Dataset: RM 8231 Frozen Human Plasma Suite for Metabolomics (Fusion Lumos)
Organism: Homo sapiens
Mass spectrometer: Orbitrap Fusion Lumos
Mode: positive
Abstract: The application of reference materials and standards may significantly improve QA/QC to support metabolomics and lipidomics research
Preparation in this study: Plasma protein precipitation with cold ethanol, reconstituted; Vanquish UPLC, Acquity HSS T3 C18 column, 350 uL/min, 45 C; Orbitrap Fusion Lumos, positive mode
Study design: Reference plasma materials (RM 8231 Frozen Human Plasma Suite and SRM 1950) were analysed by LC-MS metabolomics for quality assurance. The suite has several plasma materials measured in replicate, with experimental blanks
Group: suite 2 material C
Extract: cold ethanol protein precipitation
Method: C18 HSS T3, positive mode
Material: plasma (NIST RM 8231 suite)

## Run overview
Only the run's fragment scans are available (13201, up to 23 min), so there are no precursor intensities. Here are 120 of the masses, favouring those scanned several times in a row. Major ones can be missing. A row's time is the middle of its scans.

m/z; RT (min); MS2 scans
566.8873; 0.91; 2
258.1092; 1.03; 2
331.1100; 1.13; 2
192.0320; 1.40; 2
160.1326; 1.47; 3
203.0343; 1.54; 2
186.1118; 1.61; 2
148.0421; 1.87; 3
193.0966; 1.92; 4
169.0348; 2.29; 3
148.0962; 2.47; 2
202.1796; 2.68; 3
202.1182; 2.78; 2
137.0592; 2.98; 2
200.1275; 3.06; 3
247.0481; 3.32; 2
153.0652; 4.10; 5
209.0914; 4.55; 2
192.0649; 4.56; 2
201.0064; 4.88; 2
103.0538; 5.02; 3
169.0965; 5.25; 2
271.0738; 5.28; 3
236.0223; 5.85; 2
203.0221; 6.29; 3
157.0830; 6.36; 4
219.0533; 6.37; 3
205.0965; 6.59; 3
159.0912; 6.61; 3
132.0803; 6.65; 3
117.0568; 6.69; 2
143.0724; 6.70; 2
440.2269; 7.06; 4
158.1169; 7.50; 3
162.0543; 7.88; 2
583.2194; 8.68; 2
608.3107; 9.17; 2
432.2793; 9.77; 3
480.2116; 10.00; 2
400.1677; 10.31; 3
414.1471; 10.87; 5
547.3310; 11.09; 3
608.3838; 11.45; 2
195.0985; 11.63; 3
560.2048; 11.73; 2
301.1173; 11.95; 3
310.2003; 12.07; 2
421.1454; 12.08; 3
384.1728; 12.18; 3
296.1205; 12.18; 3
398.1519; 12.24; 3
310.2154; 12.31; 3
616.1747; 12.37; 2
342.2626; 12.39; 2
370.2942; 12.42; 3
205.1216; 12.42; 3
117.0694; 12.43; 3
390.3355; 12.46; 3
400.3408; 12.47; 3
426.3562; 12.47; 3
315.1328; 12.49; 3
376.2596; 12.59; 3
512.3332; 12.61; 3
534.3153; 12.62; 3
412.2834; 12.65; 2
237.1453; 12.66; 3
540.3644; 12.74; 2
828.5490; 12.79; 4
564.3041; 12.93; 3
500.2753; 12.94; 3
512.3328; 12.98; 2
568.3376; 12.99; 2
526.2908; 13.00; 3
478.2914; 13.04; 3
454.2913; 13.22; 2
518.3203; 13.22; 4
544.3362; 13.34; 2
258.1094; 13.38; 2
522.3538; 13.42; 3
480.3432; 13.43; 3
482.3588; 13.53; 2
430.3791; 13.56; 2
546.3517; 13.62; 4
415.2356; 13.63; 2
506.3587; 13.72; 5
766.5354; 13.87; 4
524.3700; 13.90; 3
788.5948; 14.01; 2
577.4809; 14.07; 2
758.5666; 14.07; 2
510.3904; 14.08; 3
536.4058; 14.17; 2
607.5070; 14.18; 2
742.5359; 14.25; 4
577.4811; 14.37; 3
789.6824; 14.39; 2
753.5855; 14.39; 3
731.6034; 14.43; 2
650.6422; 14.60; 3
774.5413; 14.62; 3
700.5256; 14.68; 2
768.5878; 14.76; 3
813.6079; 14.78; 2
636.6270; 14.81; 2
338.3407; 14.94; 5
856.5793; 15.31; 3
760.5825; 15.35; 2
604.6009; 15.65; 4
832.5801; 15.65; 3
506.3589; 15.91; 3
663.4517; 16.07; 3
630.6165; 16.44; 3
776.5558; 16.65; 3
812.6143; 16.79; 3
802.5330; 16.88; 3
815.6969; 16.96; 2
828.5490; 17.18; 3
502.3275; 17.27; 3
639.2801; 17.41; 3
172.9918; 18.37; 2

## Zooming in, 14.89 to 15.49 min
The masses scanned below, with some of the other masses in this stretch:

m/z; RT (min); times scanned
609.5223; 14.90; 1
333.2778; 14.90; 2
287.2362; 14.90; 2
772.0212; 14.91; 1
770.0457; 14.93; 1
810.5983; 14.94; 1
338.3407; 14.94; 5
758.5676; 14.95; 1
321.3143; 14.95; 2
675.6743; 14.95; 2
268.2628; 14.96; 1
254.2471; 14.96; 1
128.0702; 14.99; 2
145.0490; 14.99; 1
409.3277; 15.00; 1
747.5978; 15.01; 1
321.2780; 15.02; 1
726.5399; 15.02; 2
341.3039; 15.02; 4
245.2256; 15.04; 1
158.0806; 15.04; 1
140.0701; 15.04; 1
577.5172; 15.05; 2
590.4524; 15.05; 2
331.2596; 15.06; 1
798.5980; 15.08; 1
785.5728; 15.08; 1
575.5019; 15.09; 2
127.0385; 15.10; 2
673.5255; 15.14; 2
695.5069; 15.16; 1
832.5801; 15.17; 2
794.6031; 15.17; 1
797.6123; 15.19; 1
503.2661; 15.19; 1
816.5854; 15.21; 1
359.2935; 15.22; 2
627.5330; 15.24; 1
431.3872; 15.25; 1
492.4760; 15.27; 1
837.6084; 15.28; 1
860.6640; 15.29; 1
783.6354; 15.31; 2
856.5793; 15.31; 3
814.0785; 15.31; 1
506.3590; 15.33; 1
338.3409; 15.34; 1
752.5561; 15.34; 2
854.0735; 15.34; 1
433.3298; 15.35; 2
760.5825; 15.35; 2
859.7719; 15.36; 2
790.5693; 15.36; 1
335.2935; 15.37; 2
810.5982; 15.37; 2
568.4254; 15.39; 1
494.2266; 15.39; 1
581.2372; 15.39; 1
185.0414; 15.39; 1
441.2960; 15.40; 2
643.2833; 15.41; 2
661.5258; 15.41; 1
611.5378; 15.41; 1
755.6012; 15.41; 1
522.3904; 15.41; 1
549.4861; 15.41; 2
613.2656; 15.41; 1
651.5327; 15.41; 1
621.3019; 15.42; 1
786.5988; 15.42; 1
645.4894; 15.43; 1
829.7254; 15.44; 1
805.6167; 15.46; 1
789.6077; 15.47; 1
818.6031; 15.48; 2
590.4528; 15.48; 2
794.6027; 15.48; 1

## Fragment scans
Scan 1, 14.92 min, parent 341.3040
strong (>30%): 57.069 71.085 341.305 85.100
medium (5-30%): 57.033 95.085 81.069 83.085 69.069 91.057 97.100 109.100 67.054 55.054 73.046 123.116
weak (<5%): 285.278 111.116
The ion is C21H41O3+. (p = 1.00). Likely class: Glycerolipids. Possibly formed in the source.
Peaks: 55.054 = C4H7+; 57.033 = C3H5O+; 57.069 = C4H9+; 67.054 = C5H7+; 69.069 = C5H9+; 71.085 = C5H11+; 81.069 = C6H9+; 83.085 = C6H11+; 85.100 = C6H13+; 95.085 = C7H11+; 97.100 = C7H13+; 109.100 = C8H13+; 111.116 = C8H15+; 123.116 = C9H15+; 341.305 = C21H41O3+ (precursor)

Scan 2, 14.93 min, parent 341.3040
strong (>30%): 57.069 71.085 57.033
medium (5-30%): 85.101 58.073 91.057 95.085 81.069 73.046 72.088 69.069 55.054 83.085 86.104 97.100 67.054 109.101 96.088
The ion is C21H41O3+. (p = 1.00). Likely class: Glycerolipids. Possibly formed in the source.
Peaks: 55.054 = C4H7+; 57.033 = C3H5O+; 57.069 = C4H9+; 67.054 = C5H7+; 69.069 = C5H9+; 71.085 = C5H11+; 81.069 = C6H9+; 83.085 = C6H11+; 85.101 = C6H13+; 95.085 = C7H11+; 97.100 = C7H13+; 109.101 = C8H13+

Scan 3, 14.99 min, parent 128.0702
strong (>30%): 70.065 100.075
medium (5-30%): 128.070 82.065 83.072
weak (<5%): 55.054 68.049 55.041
The ion is C6H10NO2+. (p = 0.99).
Peaks: 55.054 = C4H7+; 70.065 = C4H8N+; 82.065 = C5H8N+; 100.075 = C5H10NO+; 128.070 = C6H10NO2+ (precursor)
Possible structures for C6H9NO2 [M+H]+ (probability): 5,6,7,7a-tetrahydro-3H-pyrrolo[1,2-c][1,3]oxazol-1-one, O=C1OCN2CCCC12 21%; something else 79%

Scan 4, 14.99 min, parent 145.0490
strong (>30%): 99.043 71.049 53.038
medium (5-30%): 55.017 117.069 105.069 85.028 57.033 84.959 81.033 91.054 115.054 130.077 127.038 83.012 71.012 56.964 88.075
The ion is C6H9O4+. Possibly formed in the source. (p = 1.00).
Peaks: 53.038 = C4H5+; 55.017 = C3H3O+; 57.033 = C3H5O+; 71.012 = C3H3O2+; 71.049 = C4H7O+; 81.033 = C5H5O+; 83.012 = C4H3O2+; 85.028 = C4H5O2+; 99.043 = C5H7O2+; 127.038 = C6H7O3+

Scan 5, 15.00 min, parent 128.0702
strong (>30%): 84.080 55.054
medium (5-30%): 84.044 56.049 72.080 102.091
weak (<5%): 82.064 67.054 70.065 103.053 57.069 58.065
The ion is C6H10NO2+. (p = 0.99).
Peaks: 55.054 = C4H7+; 56.049 = C3H6N+; 67.054 = C5H7+; 72.080 = C4H10N+; 82.064 = C5H8N+; 84.044 = C4H6NO+; 84.080 = C5H10N+

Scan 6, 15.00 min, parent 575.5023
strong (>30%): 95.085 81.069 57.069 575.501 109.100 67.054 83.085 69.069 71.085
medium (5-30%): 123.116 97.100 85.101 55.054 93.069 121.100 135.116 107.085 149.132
C37H67O4+; most likely C37H68O5 as [M+H-H2O]+. No structure assigned. (p = 0.94). Likely class: Glycerolipids.
Peaks: 55.054 = C4H7+; 57.069 = C4H9+; 67.054 = C5H7+; 69.069 = C5H9+; 71.085 = C5H11+; 81.069 = C6H9+; 83.085 = C6H11+; 85.101 = C6H13+; 93.069 = C7H9+; 95.085 = C7H11+; 97.100 = C7H13+; 107.085 = C8H11+; 109.100 = C8H13+; 121.100 = C9H13+; 123.116 = C9H15+; 135.116 = C10H15+; 149.132 = C11H17+; 575.501 = C37H67O4+ (precursor)

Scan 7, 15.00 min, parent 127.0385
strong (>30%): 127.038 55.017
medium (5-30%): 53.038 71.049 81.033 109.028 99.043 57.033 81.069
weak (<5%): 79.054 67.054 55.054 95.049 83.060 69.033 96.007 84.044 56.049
Level 3: related to the [M+H]+ ion of 4-Hydroxy-2,5-Dimethylfuran-3(2h)-One, CC1=C(O)C(=O)C(C)O1, with -H2 (-2.0157 Da). Ion C6H7O3+, neutral C6H6O3. The formula is firmer than the structure.
Peaks: 53.038 = C4H5+; 55.017 = C3H3O+; 55.054 = C4H7+; 57.033 = C3H5O+; 69.033 = C4H5O+; 71.049 = C4H7O+; 81.033 = C5H5O+; 99.043 = C5H7O2+; 109.028 = C6H5O2+; 127.038 = C6H7O3+ (precursor)

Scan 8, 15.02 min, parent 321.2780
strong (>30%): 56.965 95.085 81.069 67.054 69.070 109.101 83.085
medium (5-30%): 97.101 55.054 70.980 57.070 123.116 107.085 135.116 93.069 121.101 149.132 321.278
The ion is C21H37O2+. (p = 0.98). Likely class: Fatty Acyls.
Peaks: 55.054 = C4H7+; 57.070 = C4H9+; 67.054 = C5H7+; 69.070 = C5H9+; 81.069 = C6H9+; 83.085 = C6H11+; 93.069 = C7H9+; 95.085 = C7H11+; 97.101 = C7H13+; 107.085 = C8H11+; 109.101 = C8H13+; 121.101 = C9H13+; 123.116 = C9H15+; 135.116 = C10H15+; 149.132 = C11H17+; 321.278 = C21H37O2+ (precursor)

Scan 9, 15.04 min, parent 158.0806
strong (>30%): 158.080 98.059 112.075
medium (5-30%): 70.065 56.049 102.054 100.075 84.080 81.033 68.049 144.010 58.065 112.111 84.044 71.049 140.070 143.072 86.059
The ion is C7H12NO3+. (p = 0.97).
Peaks: 56.049 = C3H6N+; 58.065 = C3H8N+; 68.049 = C4H6N+; 70.065 = C4H8N+; 71.049 = C4H7O+; 81.033 = C5H5O+; 84.044 = C4H6NO+; 84.080 = C5H10N+; 86.059 = C4H8NO+; 98.059 = C5H8NO+; 100.075 = C5H10NO+; 102.054 = C4H8NO2+; 112.075 = C6H10NO+; 140.070 = C7H10NO2+; 158.080 = C7H12NO3+ (precursor)

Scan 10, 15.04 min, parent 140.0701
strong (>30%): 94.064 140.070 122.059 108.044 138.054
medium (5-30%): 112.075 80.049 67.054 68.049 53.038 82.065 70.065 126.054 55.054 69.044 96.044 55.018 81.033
The ion is C7H10NO2+. (p = 1.00).
Peaks: 53.038 = C4H5+; 55.018 = C3H3O+; 55.054 = C4H7+; 67.054 = C5H7+; 68.049 = C4H6N+; 70.065 = C4H8N+; 80.049 = C5H6N+; 81.033 = C5H5O+; 82.065 = C5H8N+; 94.064 = C6H8N+; 96.044 = C5H6NO+; 108.044 = C6H6NO+; 112.075 = C6H10NO+; 122.059 = C7H8NO+; 126.054 = C6H8NO2+; 140.070 = C7H10NO2+ (precursor)

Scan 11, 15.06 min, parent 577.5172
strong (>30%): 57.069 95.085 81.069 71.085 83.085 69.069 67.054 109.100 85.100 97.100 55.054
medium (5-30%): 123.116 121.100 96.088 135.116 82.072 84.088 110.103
The ion is C37H69O4+. (p = 1.00). Likely class: Glycerolipids.
Peaks: 55.054 = C4H7+; 57.069 = C4H9+; 67.054 = C5H7+; 69.069 = C5H9+; 71.085 = C5H11+; 81.069 = C6H9+; 83.085 = C6H11+; 85.100 = C6H13+; 95.085 = C7H11+; 97.100 = C7H13+; 109.100 = C8H13+; 121.100 = C9H13+; 123.116 = C9H15+; 135.116 = C10H15+

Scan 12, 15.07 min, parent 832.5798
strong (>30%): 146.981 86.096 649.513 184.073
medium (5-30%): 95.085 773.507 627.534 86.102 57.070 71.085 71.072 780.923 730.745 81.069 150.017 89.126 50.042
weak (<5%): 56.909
C46H84NNaO8P+; most likely C46H84NO8P as [M+Na]+. No structure assigned. (p = 0.92). Likely class: Glycerophospholipids.
Peaks: 57.070 = C4H9+; 71.085 = C5H11+; 81.069 = C6H9+; 86.096 = C5H12N+; 95.085 = C7H11+; 146.981 = C2H5NaO4P+; 150.017 = C7H4NO3+

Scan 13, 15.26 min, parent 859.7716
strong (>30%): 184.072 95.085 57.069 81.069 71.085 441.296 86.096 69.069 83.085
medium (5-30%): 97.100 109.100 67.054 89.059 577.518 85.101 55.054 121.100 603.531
Low-mass fragments fit 121.100 C9H13+, 109.100 C8H13+, 97.100 C7H13+, 95.085 C7H11+, 89.059 C4H9O2+, 86.096 C5H12N+, 85.101 C6H13+, 83.085 C6H11+, 81.069 C6H9+, 71.085 C5H11+, 69.069 C5H9+, 67.054 C5H7+, 57.069 C4H9+, 55.054 C4H7+. Formula: undetermined. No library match.

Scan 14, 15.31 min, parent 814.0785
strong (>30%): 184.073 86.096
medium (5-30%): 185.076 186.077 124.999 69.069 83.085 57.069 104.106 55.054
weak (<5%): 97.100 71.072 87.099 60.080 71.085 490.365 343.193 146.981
Low-mass fragments fit 104.106 C5H14NO+, 86.096 C5H12N+, 83.085 C6H11+, 69.069 C5H9+, 57.069 C4H9+, 55.054 C4H7+. Formula: undetermined. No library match.

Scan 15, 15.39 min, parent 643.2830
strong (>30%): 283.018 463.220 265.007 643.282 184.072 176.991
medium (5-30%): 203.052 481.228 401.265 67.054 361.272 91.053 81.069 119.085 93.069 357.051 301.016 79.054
Neutral losses: C6H10O5 to 481.228. Low-mass fragments fit 119.085 C9H11+, 93.069 C7H9+, 91.053 C7H7+, 81.069 C6H9+, 79.054 C6H7+, 67.054 C5H7+. Tentative formulas, best first: C29H49NaO12P+, score 0.34; C31H44N2NaO11+, score 0.16. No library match.

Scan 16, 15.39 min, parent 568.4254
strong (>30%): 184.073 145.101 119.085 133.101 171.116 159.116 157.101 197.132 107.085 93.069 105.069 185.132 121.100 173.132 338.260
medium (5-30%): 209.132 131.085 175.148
Low-mass fragments fit 173.132 C13H17+, 171.116 C13H15+, 159.116 C12H15+, 157.101 C12H13+, 145.101 C11H13+, 133.101 C10H13+, 131.085 C10H11+, 121.100 C9H13+, 119.085 C9H11+, 107.085 C8H11+, 105.069 C8H9+, 93.069 C7H9+. Formula: undetermined. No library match.

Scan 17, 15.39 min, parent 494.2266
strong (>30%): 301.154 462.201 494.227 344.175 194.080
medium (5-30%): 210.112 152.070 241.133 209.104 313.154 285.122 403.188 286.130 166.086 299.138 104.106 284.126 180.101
The ion is C27H32N3O6+. (p = 0.92). Likely class: Tetrapyrroles and derivatives.
Peaks: 104.106 = C5H14NO+; 152.070 = C8H10NO2+; 166.086 = C9H12NO2+; 180.101 = C10H14NO2+; 194.080 = C10H12NO3+; 209.104 = C11H15NO3+•; 210.112 = C11H16NO3+; 241.133 = C15H17N2O+; 284.126 = C17H18NO3+; 285.122 = C16H17N2O3+; 299.138 = C17H19N2O3+; 344.175 = C24H24O2+•; 403.188 = C26H27O4+; 494.227 = C27H32N3O6+ (precursor)

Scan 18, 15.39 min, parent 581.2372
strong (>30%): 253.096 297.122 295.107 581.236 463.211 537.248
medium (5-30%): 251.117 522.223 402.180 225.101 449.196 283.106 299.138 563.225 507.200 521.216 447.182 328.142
C33H33N4O6+; most likely C33H32N4O6 as [M+H]+. No structure assigned. (p = 0.86). Likely class: Tetrapyrroles and derivatives.
Peaks: 225.101 = C14H13N2O+; 251.117 = C16H15N2O+; 253.096 = C15H13N2O2+; 283.106 = C16H15N2O3+; 295.107 = C17H15N2O3+; 297.122 = C17H17N2O3+; 299.138 = C17H19N2O3+; 328.142 = C21H18N3O+; 507.200 = C30H27N4O4+; 537.248 = C32H33N4O4+; 563.225 = C33H31N4O5+; 581.236 = C33H33N4O6+ (precursor)

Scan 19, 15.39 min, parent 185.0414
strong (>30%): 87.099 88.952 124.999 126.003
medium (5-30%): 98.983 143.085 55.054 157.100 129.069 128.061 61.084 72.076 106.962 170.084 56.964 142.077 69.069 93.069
Ion formula probably C6H10NaO5+. This spectrum alone may not be enough to confirm it. Much of the strong signal is not assigned to this ion.

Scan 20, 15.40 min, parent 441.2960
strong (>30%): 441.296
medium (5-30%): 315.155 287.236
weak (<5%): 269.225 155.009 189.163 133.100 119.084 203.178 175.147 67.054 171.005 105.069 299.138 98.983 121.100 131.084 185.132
Ion formula probably C26H42NaO4+. (p = 0.66).
Peaks: 67.054 = C5H7+; 105.069 = C8H9+; 119.084 = C9H11+; 121.100 = C9H13+; 131.084 = C10H11+; 133.100 = C10H13+; 175.147 = C13H19+; 185.132 = C14H17+; 189.163 = C14H21+; 203.178 = C15H23+; 269.225 = C20H29+; 287.236 = C20H31O+; 315.155 = C17H24NaO4+; 441.296 = C26H42NaO4+ (precursor)
Possible structures for C26H42O4 [M+Na]+ (probability): Maxacalcitol, C=C1C(=CC=C2CCCC3(C)C2CCC3C(C)OCCC(C)(C)O)CC(O)CC1O 26%; something else 74%

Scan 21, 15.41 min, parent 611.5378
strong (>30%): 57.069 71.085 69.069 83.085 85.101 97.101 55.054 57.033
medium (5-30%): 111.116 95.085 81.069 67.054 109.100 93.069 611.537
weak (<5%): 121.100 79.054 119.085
Ion formula probably C39H72NaO3+. Another ion of the same compound would help confirm this. (p = 0.55).
Peaks: 55.054 = C4H7+; 57.033 = C3H5O+; 57.069 = C4H9+; 67.054 = C5H7+; 69.069 = C5H9+; 71.085 = C5H11+; 79.054 = C6H7+; 81.069 = C6H9+; 83.085 = C6H11+; 85.101 = C6H13+; 93.069 = C7H9+; 95.085 = C7H11+; 97.101 = C7H13+; 109.100 = C8H13+; 111.116 = C8H15+; 119.085 = C9H11+; 121.100 = C9H13+; 611.537 = C39H72NaO3+ (precursor)

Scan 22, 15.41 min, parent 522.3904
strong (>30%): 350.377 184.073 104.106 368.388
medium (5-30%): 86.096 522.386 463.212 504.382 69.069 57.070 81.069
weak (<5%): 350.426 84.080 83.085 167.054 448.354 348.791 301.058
Ion formula probably C27H57NO6P+. A better scan would help confirm this.

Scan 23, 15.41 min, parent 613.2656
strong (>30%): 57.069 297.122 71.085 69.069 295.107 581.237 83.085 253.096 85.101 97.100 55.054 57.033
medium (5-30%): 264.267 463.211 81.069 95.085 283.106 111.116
C34H37N4O7+; most likely C34H36N4O7 as [M+H]+. No structure assigned. A better scan would help confirm this. (p = 0.72).
Peaks: 55.054 = C4H7+; 57.033 = C3H5O+; 57.069 = C4H9+; 69.069 = C5H9+; 71.085 = C5H11+; 81.069 = C6H9+; 83.085 = C6H11+; 85.101 = C6H13+; 95.085 = C7H11+; 97.100 = C7H13+; 111.116 = C8H15+; 253.096 = C15H13N2O2+; 283.106 = C16H15N2O3+; 295.107 = C17H15N2O3+; 581.237 = C33H33N4O6+

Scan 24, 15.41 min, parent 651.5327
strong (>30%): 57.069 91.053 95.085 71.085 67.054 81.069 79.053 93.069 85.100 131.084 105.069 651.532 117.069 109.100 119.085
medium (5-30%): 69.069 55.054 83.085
Ion formula probably C43H71O4+.
Peaks: 55.054 = C4H7+; 57.069 = C4H9+; 67.054 = C5H7+; 69.069 = C5H9+; 71.085 = C5H11+; 79.053 = C6H7+; 81.069 = C6H9+; 83.085 = C6H11+; 85.100 = C6H13+; 91.053 = C7H7+; 93.069 = C7H9+; 95.085 = C7H11+; 105.069 = C8H9+; 109.100 = C8H13+; 117.069 = C9H9+; 119.085 = C9H11+; 131.084 = C10H11+; 651.532 = C43H71O4+ (precursor)

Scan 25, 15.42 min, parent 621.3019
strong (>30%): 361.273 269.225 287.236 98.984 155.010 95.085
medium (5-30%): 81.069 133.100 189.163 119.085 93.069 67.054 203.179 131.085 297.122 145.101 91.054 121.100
The ion is C29H50O12P+. (p = 0.99). Likely class: Glycerophospholipids.
Peaks: 67.054 = C5H7+; 81.069 = C6H9+; 91.054 = C7H7+; 93.069 = C7H9+; 95.085 = C7H11+; 98.984 = H4O4P+; 119.085 = C9H11+; 121.100 = C9H13+; 131.085 = C10H11+; 133.100 = C10H13+; 145.101 = C11H13+; 155.010 = C3H8O5P+; 189.163 = C14H21+; 203.179 = C15H23+; 269.225 = C20H29+; 297.122 = C15H22O4P+

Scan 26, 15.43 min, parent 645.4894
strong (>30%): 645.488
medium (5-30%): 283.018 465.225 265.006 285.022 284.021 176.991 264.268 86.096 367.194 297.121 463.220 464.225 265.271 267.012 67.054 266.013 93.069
Low-mass fragments fit 93.069 C7H9+, 86.096 C5H12N+, 67.054 C5H7+. Formula: undetermined. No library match.

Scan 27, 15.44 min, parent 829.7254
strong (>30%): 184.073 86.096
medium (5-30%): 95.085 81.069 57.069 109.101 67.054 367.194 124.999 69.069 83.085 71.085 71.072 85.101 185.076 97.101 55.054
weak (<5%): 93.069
Low-mass fragments fit 109.101 C8H13+, 97.101 C7H13+, 95.085 C7H11+, 86.096 C5H12N+, 85.101 C6H13+, 83.085 C6H11+, 81.069 C6H9+, 71.085 C5H11+, 69.069 C5H9+, 67.054 C5H7+, 57.069 C4H9+, 55.054 C4H7+. Formula: undetermined. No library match.

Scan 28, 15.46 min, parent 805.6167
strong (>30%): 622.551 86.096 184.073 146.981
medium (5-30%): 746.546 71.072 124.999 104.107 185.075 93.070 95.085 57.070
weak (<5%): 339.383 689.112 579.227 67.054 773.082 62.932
[M+Na]+ of SM 40:3;O2, C45H87N2O6P. (p = 0.98).
Peaks: 57.070 = C4H9+; 67.054 = C5H7+; 86.096 = C5H12N+; 93.070 = C7H9+; 95.085 = C7H11+; 104.107 = C5H14NO+; 146.981 = C2H5NaO4P+; 622.551 = C42H72NO2+

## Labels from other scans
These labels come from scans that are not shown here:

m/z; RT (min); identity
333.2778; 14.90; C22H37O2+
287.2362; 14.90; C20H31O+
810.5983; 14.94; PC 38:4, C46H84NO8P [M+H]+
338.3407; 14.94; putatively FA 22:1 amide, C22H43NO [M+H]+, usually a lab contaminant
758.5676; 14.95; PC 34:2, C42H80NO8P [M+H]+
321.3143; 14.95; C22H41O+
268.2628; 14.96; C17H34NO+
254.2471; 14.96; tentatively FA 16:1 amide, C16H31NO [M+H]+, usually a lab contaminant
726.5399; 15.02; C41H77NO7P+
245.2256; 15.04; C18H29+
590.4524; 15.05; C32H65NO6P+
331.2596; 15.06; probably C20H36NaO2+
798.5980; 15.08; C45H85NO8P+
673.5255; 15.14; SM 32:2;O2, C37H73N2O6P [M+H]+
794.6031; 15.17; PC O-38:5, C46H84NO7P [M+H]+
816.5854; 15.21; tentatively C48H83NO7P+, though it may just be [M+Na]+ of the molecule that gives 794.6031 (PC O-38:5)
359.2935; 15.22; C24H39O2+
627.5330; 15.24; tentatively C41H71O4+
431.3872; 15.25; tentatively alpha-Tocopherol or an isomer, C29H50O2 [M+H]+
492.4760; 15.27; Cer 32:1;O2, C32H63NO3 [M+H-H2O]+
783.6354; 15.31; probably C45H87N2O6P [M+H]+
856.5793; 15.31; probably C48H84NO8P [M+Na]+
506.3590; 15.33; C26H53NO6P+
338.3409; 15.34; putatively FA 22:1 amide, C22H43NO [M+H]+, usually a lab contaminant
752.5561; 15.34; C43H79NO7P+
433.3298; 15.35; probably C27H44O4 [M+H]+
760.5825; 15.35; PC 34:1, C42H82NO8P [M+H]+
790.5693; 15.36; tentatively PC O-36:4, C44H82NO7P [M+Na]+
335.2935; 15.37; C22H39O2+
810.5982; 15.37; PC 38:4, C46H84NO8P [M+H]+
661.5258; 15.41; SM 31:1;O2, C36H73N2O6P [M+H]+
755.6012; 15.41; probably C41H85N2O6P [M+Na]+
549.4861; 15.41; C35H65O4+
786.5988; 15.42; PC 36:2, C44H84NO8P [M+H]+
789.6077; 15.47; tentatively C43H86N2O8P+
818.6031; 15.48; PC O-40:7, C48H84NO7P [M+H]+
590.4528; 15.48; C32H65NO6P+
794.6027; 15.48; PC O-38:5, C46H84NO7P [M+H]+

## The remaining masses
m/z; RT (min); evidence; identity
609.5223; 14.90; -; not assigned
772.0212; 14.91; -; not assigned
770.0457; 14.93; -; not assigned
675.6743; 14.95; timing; probably [2M+H]+ of the molecule that gives 338.3407 (putatively FA 22:1 amide), usually a lab contaminant
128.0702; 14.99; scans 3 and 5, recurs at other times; C6H10NO2+ (perhaps background, or a peak's tail)
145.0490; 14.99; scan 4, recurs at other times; C6H9O4+ (perhaps background, or a peak's tail)
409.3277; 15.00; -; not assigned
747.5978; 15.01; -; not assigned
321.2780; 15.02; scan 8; C21H37O2+
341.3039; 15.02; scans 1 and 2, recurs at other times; C21H41O3+ (perhaps background, or a peak's tail)
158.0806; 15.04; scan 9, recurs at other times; C7H12NO3+ (perhaps background, or a peak's tail)
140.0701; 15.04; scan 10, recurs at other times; C7H10NO2+ (perhaps background, or a peak's tail)
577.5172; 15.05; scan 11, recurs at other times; C37H69O4+ (perhaps background, or a peak's tail)
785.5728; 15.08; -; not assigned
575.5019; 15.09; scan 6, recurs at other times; probably C37H68O5 [M+H-H2O]+ (perhaps background, or a peak's tail)
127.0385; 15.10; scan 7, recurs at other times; probably C6H6O3 [M+H]+ (perhaps background, or a peak's tail)
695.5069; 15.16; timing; probably [M+Na]+ of the molecule that gives 673.5255 (SM 32:2;O2)
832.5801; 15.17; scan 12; probably C46H84NO8P [M+Na]+
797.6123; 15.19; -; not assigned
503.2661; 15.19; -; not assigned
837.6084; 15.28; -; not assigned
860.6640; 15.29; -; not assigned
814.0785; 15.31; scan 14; not assigned
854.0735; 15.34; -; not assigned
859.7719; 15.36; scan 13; not assigned
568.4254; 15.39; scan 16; not assigned
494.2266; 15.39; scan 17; C27H32N3O6+
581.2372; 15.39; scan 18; probably C33H32N4O6 [M+H]+
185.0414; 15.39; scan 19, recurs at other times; tentatively C6H10NaO5+ (the spectrum may be mixed) (perhaps background, or a peak's tail)
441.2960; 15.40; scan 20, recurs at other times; tentatively C26H42NaO4+ (perhaps background, or a peak's tail)
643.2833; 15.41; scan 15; not assigned
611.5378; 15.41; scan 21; tentatively C39H72NaO3+
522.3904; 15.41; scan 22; tentatively C27H57NO6P+
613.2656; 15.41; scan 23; probably C34H36N4O7 [M+H]+
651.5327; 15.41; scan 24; tentatively C43H71O4+
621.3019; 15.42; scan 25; C29H50O12P+
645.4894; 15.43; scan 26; not assigned
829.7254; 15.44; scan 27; not assigned
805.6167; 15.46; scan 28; SM 40:3;O2, C45H87N2O6P [M+Na]+

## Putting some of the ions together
- At 14.94 min, 2 masses probably come from one molecule, putatively FA 22:1 amide (C22H43NO), usually a lab contaminant: 338.3407 [M+H]+ and 675.6743 [2M+H]+.
- At 15.14 min, 2 masses probably come from one molecule, SM 32:2;O2 (C37H73N2O6P): 673.5255 [M+H]+ and 695.5069 [M+Na]+.